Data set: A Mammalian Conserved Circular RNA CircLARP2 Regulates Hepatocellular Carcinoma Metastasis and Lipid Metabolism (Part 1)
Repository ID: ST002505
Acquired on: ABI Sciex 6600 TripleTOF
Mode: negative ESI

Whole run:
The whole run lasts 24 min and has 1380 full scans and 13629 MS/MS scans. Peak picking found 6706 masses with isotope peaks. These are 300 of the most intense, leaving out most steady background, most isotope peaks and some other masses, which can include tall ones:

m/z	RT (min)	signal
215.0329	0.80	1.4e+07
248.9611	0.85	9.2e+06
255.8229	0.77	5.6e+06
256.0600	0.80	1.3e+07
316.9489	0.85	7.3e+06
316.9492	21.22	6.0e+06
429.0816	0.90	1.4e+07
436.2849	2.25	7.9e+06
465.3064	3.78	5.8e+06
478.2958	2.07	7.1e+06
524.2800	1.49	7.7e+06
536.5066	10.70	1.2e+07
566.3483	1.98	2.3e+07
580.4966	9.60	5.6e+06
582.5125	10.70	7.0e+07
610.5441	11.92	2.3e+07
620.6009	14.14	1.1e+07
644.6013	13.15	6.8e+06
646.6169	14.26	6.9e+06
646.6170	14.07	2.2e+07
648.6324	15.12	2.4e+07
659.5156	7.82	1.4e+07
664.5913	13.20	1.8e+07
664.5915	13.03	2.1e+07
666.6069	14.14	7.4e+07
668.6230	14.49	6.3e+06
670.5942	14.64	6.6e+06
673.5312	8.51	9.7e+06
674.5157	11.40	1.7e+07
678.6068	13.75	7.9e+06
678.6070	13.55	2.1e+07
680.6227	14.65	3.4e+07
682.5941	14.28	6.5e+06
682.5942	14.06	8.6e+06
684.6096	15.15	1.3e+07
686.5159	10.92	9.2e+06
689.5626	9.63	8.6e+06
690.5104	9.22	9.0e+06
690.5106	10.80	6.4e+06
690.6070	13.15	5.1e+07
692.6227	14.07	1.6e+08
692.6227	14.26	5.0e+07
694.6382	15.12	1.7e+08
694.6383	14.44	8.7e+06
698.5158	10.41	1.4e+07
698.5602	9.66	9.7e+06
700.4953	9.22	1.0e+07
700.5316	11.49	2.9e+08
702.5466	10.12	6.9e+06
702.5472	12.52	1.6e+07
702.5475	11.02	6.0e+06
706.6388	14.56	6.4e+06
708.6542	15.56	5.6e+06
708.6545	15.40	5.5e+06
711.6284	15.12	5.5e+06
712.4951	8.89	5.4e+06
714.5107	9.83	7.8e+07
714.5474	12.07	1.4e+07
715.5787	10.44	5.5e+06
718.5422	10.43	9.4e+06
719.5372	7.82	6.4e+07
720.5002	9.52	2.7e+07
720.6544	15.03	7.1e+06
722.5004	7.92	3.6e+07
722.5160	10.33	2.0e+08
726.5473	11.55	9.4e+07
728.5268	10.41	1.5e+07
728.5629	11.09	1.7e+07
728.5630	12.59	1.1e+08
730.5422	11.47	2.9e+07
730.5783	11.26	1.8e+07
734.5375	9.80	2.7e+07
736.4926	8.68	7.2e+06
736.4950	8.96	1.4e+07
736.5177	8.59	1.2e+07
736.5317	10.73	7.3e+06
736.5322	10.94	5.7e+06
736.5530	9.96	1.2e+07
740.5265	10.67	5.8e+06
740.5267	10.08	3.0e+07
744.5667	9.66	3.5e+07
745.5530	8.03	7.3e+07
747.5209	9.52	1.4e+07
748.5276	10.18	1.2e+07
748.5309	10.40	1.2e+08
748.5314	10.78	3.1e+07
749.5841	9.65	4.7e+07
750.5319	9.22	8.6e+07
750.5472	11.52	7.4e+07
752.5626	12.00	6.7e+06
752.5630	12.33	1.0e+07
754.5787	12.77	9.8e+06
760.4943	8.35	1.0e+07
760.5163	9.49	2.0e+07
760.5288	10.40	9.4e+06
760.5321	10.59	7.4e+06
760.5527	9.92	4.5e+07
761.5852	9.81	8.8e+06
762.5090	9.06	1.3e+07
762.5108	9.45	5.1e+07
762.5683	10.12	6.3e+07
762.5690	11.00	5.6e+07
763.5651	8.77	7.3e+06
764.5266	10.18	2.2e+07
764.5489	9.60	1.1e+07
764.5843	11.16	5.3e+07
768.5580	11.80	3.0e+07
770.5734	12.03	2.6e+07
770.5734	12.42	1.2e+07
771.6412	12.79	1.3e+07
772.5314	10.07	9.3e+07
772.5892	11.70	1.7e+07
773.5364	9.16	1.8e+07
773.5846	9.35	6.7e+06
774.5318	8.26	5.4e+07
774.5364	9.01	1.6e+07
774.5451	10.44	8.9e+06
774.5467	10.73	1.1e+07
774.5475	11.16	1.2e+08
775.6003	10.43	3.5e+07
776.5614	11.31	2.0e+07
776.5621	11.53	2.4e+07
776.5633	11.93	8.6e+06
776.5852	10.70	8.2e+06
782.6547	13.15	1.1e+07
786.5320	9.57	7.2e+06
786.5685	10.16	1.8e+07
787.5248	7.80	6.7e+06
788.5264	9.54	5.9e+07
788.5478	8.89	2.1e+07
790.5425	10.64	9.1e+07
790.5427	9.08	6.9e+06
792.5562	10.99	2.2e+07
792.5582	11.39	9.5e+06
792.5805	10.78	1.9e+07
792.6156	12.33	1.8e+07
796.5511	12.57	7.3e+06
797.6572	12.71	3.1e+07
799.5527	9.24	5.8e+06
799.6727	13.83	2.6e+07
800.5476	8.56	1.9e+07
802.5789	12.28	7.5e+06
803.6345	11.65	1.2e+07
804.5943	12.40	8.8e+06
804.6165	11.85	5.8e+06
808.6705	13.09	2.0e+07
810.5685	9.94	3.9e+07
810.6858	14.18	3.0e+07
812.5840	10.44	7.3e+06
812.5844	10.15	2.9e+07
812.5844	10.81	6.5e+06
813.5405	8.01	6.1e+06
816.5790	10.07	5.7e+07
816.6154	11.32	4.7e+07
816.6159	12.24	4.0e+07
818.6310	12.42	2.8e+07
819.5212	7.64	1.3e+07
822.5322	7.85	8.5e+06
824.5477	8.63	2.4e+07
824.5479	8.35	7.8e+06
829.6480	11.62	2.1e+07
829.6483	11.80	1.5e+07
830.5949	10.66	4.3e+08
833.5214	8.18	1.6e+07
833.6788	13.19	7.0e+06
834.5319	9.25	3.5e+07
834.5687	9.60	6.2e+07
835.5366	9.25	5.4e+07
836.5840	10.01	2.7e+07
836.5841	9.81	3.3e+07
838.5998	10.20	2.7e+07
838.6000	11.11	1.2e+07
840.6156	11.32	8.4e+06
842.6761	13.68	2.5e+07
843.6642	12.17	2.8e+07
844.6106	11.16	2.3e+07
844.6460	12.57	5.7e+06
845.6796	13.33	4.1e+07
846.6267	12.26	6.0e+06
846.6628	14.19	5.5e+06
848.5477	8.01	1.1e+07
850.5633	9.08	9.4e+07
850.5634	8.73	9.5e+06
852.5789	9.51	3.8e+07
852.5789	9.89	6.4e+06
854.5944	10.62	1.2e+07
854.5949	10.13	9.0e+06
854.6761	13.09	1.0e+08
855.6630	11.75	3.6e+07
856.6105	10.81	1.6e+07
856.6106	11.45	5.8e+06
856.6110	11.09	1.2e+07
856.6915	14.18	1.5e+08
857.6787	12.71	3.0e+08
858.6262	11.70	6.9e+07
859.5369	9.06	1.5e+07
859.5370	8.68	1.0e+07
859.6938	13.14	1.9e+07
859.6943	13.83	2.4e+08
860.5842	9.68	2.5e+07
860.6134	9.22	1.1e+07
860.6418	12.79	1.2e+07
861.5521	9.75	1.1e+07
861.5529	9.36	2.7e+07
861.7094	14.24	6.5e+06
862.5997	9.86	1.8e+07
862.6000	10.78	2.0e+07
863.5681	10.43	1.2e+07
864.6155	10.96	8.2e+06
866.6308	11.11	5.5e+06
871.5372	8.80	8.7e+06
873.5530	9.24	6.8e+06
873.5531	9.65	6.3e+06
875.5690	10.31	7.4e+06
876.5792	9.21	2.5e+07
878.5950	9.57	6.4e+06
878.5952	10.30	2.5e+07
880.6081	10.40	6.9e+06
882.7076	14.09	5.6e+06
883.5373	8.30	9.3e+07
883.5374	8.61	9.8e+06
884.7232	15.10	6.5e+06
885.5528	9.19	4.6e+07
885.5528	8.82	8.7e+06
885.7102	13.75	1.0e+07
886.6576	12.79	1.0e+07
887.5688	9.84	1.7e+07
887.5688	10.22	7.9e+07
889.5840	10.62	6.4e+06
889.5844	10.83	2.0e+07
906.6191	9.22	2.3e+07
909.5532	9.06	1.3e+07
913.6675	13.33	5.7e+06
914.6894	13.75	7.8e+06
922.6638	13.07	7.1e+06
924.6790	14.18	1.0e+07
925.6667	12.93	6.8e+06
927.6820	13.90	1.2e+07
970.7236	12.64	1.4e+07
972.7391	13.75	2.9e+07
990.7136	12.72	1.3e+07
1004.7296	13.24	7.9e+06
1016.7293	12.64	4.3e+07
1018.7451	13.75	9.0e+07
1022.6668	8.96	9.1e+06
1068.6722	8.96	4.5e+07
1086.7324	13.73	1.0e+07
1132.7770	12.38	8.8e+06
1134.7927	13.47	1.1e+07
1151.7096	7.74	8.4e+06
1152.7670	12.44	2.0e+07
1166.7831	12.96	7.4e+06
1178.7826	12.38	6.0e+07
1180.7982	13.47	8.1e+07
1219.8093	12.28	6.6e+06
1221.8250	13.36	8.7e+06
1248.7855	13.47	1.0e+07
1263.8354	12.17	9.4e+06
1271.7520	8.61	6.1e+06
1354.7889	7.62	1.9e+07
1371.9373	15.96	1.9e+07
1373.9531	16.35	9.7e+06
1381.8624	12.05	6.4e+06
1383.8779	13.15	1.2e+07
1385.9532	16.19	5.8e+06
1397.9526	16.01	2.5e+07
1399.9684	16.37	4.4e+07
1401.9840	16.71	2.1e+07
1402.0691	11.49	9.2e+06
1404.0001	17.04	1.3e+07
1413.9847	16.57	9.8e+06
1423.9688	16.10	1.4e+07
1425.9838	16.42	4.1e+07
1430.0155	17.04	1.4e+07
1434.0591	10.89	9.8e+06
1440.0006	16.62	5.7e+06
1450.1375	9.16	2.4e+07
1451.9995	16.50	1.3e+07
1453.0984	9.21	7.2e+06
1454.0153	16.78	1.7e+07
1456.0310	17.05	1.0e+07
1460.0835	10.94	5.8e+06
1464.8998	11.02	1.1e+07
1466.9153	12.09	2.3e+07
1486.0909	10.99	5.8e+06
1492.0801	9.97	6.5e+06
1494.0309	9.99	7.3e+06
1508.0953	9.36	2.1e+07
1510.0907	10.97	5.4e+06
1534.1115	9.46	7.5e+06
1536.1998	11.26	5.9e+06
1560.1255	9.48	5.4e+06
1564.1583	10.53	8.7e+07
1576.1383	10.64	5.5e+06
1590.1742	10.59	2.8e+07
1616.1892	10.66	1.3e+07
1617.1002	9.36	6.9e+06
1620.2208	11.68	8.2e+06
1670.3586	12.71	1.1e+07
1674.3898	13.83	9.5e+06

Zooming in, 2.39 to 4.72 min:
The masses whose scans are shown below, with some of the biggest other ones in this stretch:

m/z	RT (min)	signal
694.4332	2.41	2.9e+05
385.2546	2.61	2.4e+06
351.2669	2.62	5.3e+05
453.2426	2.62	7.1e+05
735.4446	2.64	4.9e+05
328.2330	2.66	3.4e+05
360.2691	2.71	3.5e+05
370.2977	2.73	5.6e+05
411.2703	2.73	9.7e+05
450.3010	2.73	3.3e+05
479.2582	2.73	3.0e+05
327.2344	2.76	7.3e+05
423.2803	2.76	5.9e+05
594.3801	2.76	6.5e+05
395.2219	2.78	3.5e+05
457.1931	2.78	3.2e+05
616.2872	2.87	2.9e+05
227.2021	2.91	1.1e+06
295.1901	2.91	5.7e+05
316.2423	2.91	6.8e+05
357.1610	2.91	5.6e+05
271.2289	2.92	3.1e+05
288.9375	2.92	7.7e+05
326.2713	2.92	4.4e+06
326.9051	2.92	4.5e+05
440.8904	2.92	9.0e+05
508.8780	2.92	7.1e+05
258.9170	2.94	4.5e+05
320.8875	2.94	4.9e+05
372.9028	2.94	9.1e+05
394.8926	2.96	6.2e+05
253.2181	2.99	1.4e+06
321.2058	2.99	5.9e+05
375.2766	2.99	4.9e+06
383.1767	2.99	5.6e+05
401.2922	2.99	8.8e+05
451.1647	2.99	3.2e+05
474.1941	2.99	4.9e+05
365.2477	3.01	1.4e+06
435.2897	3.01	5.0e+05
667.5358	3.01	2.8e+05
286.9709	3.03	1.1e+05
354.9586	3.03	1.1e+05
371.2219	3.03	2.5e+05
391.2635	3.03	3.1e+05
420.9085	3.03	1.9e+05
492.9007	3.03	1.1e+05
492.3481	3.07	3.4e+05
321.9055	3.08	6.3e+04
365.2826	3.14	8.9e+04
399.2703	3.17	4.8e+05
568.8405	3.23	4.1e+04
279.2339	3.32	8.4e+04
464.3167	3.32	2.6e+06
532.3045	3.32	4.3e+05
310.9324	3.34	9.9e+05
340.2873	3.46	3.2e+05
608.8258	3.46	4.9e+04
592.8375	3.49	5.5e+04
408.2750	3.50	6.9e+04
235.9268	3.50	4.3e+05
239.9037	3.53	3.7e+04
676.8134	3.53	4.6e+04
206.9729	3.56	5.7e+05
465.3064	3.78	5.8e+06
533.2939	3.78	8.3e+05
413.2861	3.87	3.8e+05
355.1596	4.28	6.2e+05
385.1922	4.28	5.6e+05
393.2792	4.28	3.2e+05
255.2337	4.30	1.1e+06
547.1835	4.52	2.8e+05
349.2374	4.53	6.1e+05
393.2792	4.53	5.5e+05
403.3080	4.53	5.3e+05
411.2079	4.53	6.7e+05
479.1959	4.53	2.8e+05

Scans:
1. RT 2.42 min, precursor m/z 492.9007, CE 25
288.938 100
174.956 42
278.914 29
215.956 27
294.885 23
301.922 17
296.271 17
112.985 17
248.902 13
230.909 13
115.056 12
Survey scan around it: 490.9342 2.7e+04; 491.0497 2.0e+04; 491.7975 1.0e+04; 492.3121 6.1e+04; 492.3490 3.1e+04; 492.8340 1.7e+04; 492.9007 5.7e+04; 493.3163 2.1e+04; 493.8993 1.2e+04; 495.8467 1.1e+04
Reads as inorganic or metal-containing ion.

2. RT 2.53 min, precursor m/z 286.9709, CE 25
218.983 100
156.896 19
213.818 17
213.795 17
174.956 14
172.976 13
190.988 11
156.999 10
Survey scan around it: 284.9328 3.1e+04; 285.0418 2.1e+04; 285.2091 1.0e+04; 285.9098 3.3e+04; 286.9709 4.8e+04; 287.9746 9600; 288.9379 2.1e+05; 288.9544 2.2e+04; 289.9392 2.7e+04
Reads as inorganic or metal-containing ion.

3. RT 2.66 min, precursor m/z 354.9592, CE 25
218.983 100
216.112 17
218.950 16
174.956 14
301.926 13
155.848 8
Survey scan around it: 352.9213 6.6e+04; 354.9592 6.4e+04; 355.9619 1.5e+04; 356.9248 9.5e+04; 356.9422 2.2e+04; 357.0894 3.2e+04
Reads as inorganic or metal-containing ion.

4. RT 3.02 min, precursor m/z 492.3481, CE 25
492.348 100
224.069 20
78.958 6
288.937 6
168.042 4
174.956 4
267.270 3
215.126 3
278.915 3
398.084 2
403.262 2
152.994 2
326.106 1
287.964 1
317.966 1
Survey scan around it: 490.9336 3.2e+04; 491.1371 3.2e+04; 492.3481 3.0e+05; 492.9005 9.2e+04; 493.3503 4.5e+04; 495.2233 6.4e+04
[M-H]- of C25H52NO6P; a weak lead is CCCCCCCCCCCCCCCCC=COCC(O)COP(=O)(O)OCCN(C)C or something close to it.

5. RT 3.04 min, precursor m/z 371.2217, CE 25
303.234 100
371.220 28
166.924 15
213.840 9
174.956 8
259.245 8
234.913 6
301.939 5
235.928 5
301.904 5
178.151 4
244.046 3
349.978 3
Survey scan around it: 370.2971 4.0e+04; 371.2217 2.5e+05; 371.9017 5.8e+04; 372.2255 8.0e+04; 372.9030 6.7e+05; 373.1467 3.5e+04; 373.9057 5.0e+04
Likely the lipid FA 20:4 (C20H32O2, [M-H+HCOONa]-). This ion alone may not settle the call.
Assigned peaks:
259.245 C19H31-
303.234 C20H31O2- (loss of CHNaO2)
371.220 precursor

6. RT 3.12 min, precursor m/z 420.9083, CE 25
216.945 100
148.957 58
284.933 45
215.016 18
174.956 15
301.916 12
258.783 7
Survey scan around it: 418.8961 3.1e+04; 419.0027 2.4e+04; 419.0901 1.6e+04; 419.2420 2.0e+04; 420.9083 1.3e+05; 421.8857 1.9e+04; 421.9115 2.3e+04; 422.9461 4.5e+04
Reads as inorganic or metal-containing ion.

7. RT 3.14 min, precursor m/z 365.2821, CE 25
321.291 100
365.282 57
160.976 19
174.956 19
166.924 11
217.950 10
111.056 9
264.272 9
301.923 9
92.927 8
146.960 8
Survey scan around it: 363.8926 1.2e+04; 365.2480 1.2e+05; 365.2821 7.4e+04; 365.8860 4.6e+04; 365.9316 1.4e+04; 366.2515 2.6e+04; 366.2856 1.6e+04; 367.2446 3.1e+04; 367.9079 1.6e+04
Tentative composition C21H37N2O3-. The spectrum may be mixed.
Assigned peaks:
111.056 C5H7N2O-
321.291 C20H37N2O- (loss of CO2)
365.282 precursor

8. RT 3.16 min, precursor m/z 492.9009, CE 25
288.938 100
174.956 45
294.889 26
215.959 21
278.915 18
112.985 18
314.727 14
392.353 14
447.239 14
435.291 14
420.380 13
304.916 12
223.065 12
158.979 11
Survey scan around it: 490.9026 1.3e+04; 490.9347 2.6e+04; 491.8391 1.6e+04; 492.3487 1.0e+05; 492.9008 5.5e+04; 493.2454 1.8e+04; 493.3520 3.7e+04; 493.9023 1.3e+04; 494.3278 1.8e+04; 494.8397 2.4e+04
Reads as inorganic or metal-containing ion. A better scan would help confirm this.

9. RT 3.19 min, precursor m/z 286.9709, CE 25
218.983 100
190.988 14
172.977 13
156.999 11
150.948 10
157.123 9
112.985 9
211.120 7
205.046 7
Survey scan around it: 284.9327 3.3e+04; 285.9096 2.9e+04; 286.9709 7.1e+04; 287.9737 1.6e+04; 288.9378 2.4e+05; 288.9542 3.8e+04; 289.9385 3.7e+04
Reads as inorganic or metal-containing ion.

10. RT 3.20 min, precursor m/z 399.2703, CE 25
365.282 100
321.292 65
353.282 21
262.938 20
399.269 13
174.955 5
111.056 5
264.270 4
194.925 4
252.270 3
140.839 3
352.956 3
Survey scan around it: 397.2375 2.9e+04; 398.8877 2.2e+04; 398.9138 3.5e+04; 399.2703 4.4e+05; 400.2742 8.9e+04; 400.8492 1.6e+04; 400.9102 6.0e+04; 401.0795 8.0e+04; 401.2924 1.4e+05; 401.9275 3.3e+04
C21H39N2O3S-; most likely C21H40N2O3S as [M-H]-. No structure assigned.
Assigned peaks:
111.056 C5H7N2O-
264.270 C18H34N-
321.292 C20H37N2O- (loss of CH2O2S)
353.282 C20H37N2O3- (loss of CH2S)
365.282 C21H37N2O3- (loss of H2S)
399.269 precursor

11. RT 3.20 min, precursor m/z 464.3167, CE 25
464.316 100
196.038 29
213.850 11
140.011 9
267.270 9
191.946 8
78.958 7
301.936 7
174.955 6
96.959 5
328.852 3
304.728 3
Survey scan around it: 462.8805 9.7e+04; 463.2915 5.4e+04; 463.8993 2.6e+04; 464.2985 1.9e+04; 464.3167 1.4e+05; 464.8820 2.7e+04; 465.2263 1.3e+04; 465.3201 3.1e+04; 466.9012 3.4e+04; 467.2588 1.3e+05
Composition C23H47NO6P-; not identified further.

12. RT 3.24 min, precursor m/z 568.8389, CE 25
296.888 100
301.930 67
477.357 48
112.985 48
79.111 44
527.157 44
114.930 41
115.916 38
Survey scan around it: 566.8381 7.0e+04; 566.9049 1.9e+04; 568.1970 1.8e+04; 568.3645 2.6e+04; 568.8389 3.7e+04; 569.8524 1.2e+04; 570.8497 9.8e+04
Reads as inorganic or metal-containing ion.

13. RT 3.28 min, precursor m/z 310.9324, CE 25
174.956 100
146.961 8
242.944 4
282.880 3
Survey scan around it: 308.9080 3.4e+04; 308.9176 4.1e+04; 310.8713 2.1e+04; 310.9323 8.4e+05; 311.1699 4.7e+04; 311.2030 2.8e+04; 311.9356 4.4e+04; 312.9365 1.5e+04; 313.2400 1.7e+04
Reads as inorganic or metal-containing ion.

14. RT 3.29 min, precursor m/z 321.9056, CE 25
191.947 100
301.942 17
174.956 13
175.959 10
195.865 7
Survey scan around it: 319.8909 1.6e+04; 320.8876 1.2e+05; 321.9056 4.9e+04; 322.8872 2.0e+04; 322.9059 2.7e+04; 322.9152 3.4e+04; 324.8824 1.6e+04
Reads as inorganic or metal-containing ion.

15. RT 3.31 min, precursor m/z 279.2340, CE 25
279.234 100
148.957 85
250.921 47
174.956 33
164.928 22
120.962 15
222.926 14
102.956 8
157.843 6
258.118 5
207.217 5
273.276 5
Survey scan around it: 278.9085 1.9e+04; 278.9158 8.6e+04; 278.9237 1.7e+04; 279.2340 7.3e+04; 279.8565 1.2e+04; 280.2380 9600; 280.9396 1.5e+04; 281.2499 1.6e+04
Composition C18H31O2-; not identified further. Much of the strong signal is not assigned to this ion. The spectrum may be mixed.

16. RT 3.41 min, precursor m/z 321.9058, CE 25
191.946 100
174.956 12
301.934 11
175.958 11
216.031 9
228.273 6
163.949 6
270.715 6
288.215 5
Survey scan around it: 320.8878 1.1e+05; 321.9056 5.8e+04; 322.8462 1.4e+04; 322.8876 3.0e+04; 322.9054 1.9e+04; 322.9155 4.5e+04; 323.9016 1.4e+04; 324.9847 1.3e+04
Reads as inorganic or metal-containing ion.

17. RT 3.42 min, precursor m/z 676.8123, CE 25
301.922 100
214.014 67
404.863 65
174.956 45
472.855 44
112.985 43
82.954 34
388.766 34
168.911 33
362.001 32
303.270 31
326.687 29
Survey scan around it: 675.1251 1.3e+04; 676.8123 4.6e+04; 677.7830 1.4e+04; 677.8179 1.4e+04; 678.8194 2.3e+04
Reads as inorganic or metal-containing ion.

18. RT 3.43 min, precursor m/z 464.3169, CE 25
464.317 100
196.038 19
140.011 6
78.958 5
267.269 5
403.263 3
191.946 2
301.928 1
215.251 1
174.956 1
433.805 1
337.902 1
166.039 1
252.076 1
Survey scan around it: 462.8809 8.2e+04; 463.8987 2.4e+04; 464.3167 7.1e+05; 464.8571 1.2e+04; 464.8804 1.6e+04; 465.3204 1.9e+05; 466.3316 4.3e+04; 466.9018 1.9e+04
Composition C23H47NO6P-; not identified further. Class: Glycerophospholipids.
Assigned peaks:
196.038 C5H11NO5P-
267.269 C18H35O-
403.263 C21H40O5P- (loss of C2H7NO)
464.317 precursor

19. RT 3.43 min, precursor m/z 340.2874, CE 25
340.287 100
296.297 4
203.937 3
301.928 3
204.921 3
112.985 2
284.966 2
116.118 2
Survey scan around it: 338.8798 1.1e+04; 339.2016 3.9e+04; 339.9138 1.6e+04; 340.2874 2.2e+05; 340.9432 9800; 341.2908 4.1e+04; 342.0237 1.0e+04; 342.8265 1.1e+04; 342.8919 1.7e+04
[M-H]- of C20H39NO3; a weak lead is N-octadecanoyl-glycine, CCCCCCCCCCCCCCCCCC(=O)NCC(=O)O or something close to it.

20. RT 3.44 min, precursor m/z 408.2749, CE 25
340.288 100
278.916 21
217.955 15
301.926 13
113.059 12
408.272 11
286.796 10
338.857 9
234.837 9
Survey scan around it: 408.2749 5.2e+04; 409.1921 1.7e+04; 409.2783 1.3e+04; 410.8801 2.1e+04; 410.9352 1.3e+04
Appears at about the same time as scan 19, and the two masses fit one molecule, C20H39NO3, as [M-H]- there and [M-H+HCOONa]- here. That would make the ion C21H39NNaO5-.
Assigned peaks:
113.059 C4H10NaO2-
340.288 C20H38NO3- (loss of CHNaO2)
408.272 precursor

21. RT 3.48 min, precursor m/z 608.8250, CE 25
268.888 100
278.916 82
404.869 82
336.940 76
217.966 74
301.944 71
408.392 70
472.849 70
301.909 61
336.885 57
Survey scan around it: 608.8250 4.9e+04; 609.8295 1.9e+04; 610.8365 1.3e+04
Reads as inorganic or metal-containing ion.

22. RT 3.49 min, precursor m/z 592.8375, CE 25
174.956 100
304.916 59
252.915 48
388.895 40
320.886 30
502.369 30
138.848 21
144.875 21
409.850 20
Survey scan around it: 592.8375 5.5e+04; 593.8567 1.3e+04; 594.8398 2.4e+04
Reads as inorganic or metal-containing ion.

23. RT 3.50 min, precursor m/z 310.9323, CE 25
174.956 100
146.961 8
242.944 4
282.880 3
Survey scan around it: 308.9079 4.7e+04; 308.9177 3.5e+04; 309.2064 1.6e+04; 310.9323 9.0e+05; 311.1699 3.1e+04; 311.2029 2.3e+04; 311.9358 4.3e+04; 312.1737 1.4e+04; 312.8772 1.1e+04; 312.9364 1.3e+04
Reads as inorganic or metal-containing ion.

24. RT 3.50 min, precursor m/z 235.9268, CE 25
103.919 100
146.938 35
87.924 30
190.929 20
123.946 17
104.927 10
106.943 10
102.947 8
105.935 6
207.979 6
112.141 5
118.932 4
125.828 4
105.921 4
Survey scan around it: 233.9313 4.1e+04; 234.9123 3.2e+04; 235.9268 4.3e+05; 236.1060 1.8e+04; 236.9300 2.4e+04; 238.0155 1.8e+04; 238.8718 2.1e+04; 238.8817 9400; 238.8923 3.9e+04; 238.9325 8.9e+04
Reads as inorganic or metal-containing ion.

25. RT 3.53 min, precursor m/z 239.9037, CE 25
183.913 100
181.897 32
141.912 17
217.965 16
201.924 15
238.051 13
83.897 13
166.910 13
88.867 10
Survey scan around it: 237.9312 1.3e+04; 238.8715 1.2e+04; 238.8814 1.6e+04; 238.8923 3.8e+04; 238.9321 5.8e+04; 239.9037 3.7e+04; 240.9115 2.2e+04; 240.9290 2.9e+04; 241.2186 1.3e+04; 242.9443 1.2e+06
Reads as inorganic or metal-containing ion.

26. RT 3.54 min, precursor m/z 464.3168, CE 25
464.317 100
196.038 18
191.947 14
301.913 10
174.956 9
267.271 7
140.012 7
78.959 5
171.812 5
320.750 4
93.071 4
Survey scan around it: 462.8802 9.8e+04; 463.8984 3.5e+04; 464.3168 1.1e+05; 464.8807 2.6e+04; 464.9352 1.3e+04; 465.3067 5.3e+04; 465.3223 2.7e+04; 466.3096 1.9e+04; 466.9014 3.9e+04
Composition C23H47NO6P-; not identified further. A better scan would help confirm this.

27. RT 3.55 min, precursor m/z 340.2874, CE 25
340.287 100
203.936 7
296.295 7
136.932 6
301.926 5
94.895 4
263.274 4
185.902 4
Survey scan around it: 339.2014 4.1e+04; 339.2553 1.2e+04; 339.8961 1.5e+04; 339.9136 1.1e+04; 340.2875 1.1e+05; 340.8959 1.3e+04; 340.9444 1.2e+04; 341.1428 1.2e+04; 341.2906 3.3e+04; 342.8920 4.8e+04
Tentative composition C20H38NO3-.

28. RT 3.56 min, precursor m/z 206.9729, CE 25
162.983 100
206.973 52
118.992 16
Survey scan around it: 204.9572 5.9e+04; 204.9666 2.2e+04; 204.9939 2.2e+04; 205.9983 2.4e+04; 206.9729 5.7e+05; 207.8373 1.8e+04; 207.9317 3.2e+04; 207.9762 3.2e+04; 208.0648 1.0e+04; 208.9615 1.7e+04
Reads as inorganic or metal-containing ion. A better scan would help confirm this.

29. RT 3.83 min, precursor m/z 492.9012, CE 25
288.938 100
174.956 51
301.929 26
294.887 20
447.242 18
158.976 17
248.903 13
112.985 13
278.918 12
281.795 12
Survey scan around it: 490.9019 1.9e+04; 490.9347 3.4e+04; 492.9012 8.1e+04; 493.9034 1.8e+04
Reads as inorganic or metal-containing ion.

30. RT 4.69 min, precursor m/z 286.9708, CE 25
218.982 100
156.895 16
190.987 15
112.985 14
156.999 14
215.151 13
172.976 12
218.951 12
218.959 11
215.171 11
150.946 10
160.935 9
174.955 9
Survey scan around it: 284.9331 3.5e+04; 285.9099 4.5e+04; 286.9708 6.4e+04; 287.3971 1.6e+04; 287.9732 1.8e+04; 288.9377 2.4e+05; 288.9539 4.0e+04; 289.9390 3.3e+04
Reads as inorganic or metal-containing ion.

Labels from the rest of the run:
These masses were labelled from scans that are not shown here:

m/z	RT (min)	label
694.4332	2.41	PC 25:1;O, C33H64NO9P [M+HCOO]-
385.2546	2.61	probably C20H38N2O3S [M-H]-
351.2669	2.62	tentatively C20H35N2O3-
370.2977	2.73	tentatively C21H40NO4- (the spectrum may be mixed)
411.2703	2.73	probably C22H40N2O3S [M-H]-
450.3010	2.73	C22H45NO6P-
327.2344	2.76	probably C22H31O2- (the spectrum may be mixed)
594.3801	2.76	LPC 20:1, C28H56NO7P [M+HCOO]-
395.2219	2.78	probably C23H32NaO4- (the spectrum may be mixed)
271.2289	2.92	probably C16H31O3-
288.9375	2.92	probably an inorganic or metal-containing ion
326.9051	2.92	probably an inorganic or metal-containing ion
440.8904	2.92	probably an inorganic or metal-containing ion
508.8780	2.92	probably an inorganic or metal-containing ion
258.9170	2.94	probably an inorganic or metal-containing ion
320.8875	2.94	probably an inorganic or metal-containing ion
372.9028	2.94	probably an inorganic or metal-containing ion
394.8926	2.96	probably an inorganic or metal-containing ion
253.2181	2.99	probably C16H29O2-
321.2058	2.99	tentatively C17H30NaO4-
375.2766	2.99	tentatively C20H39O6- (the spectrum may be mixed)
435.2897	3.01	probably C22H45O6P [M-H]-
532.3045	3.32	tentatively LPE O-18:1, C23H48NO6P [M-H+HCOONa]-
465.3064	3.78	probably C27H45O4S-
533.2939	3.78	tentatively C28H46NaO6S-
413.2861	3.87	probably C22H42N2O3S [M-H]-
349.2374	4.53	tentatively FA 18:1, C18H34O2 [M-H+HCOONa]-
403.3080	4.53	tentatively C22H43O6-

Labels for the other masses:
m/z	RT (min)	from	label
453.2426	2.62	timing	probably [M-H+HCOONa]- of the molecule that gives 385.2546 (C20H38N2O3S)
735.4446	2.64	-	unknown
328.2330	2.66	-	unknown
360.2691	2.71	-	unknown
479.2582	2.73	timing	probably [M-H+HCOONa]- of the molecule that gives 411.2703 (C22H40N2O3S)
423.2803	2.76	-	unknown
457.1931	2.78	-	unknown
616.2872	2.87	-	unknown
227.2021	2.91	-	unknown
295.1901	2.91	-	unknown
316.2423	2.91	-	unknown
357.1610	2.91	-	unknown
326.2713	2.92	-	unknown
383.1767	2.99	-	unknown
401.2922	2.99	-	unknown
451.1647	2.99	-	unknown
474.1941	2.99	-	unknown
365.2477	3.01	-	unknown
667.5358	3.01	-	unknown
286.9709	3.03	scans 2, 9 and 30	probably an inorganic or metal-containing ion
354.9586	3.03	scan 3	probably an inorganic or metal-containing ion
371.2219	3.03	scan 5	likely FA 20:4, C20H32O2 [M-H+HCOONa]-
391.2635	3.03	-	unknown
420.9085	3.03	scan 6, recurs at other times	probably an inorganic or metal-containing ion (perhaps background, or a peak's tail)
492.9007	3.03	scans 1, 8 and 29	probably an inorganic or metal-containing ion
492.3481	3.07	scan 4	tentatively CCCCCCCCCCCCCCCCC=COCC(O)COP(=O)(O)OCCN(C)C or an isomer, C25H52NO6P [M-H]-
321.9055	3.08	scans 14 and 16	probably an inorganic or metal-containing ion
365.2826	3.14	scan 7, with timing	C21H37N2O3-, probably an in-source fragment of the molecule that gives 399.2703 (C21H40N2O3S)
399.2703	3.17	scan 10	probably C21H40N2O3S [M-H]-
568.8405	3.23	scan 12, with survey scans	probably an isotope peak of 566.8386
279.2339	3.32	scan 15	probably C18H31O2- (the spectrum may be mixed)
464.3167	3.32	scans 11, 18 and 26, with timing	probably [M-H]- of the molecule that gives 532.3045 (tentatively LPE O-18:1)
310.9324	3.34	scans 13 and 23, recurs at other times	probably an inorganic or metal-containing ion (perhaps background, or a peak's tail)
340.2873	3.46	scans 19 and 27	tentatively N-octadecanoyl-glycine or an isomer, C20H39NO3 [M-H]-
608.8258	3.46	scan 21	probably an inorganic or metal-containing ion
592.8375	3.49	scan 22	probably an inorganic or metal-containing ion
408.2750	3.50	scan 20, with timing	probably [M-H+HCOONa]- of the molecule that gives 340.2873 (tentatively N-octadecanoyl-glycine or an isomer)
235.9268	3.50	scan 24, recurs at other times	probably an inorganic or metal-containing ion (perhaps background, or a peak's tail)
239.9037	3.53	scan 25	probably an inorganic or metal-containing ion
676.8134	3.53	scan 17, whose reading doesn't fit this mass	unknown
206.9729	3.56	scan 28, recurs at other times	probably an inorganic or metal-containing ion (perhaps background, or a peak's tail)
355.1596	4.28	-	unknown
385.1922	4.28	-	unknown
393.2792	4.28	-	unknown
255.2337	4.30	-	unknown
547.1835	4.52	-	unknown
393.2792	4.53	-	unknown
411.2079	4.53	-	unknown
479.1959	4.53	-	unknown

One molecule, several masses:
- At 2.61 min, 2 masses probably come from one molecule, C20H38N2O3S: 385.2546 [M-H]- and 453.2426 [M-H+HCOONa]-.
- At 2.73 min, 2 masses probably come from one molecule, C22H40N2O3S: 411.2703 [M-H]- and 479.2582 [M-H+HCOONa]-.
- At 3.17 min, 2 masses probably come from one molecule, C21H40N2O3S: 399.2703 [M-H]- and 365.2826 fragment.
- At 3.32 min, 2 masses probably come from one molecule, tentatively LPE O-18:1 (C23H48NO6P): 532.3045 [M-H+HCOONa]- and 464.3167 [M-H]-.
- At 3.46 min, 2 masses probably come from one molecule, tentatively N-octadecanoyl-glycine or an isomer (C20H39NO3): 340.2873 [M-H]- and 408.2750 [M-H+HCOONa]-.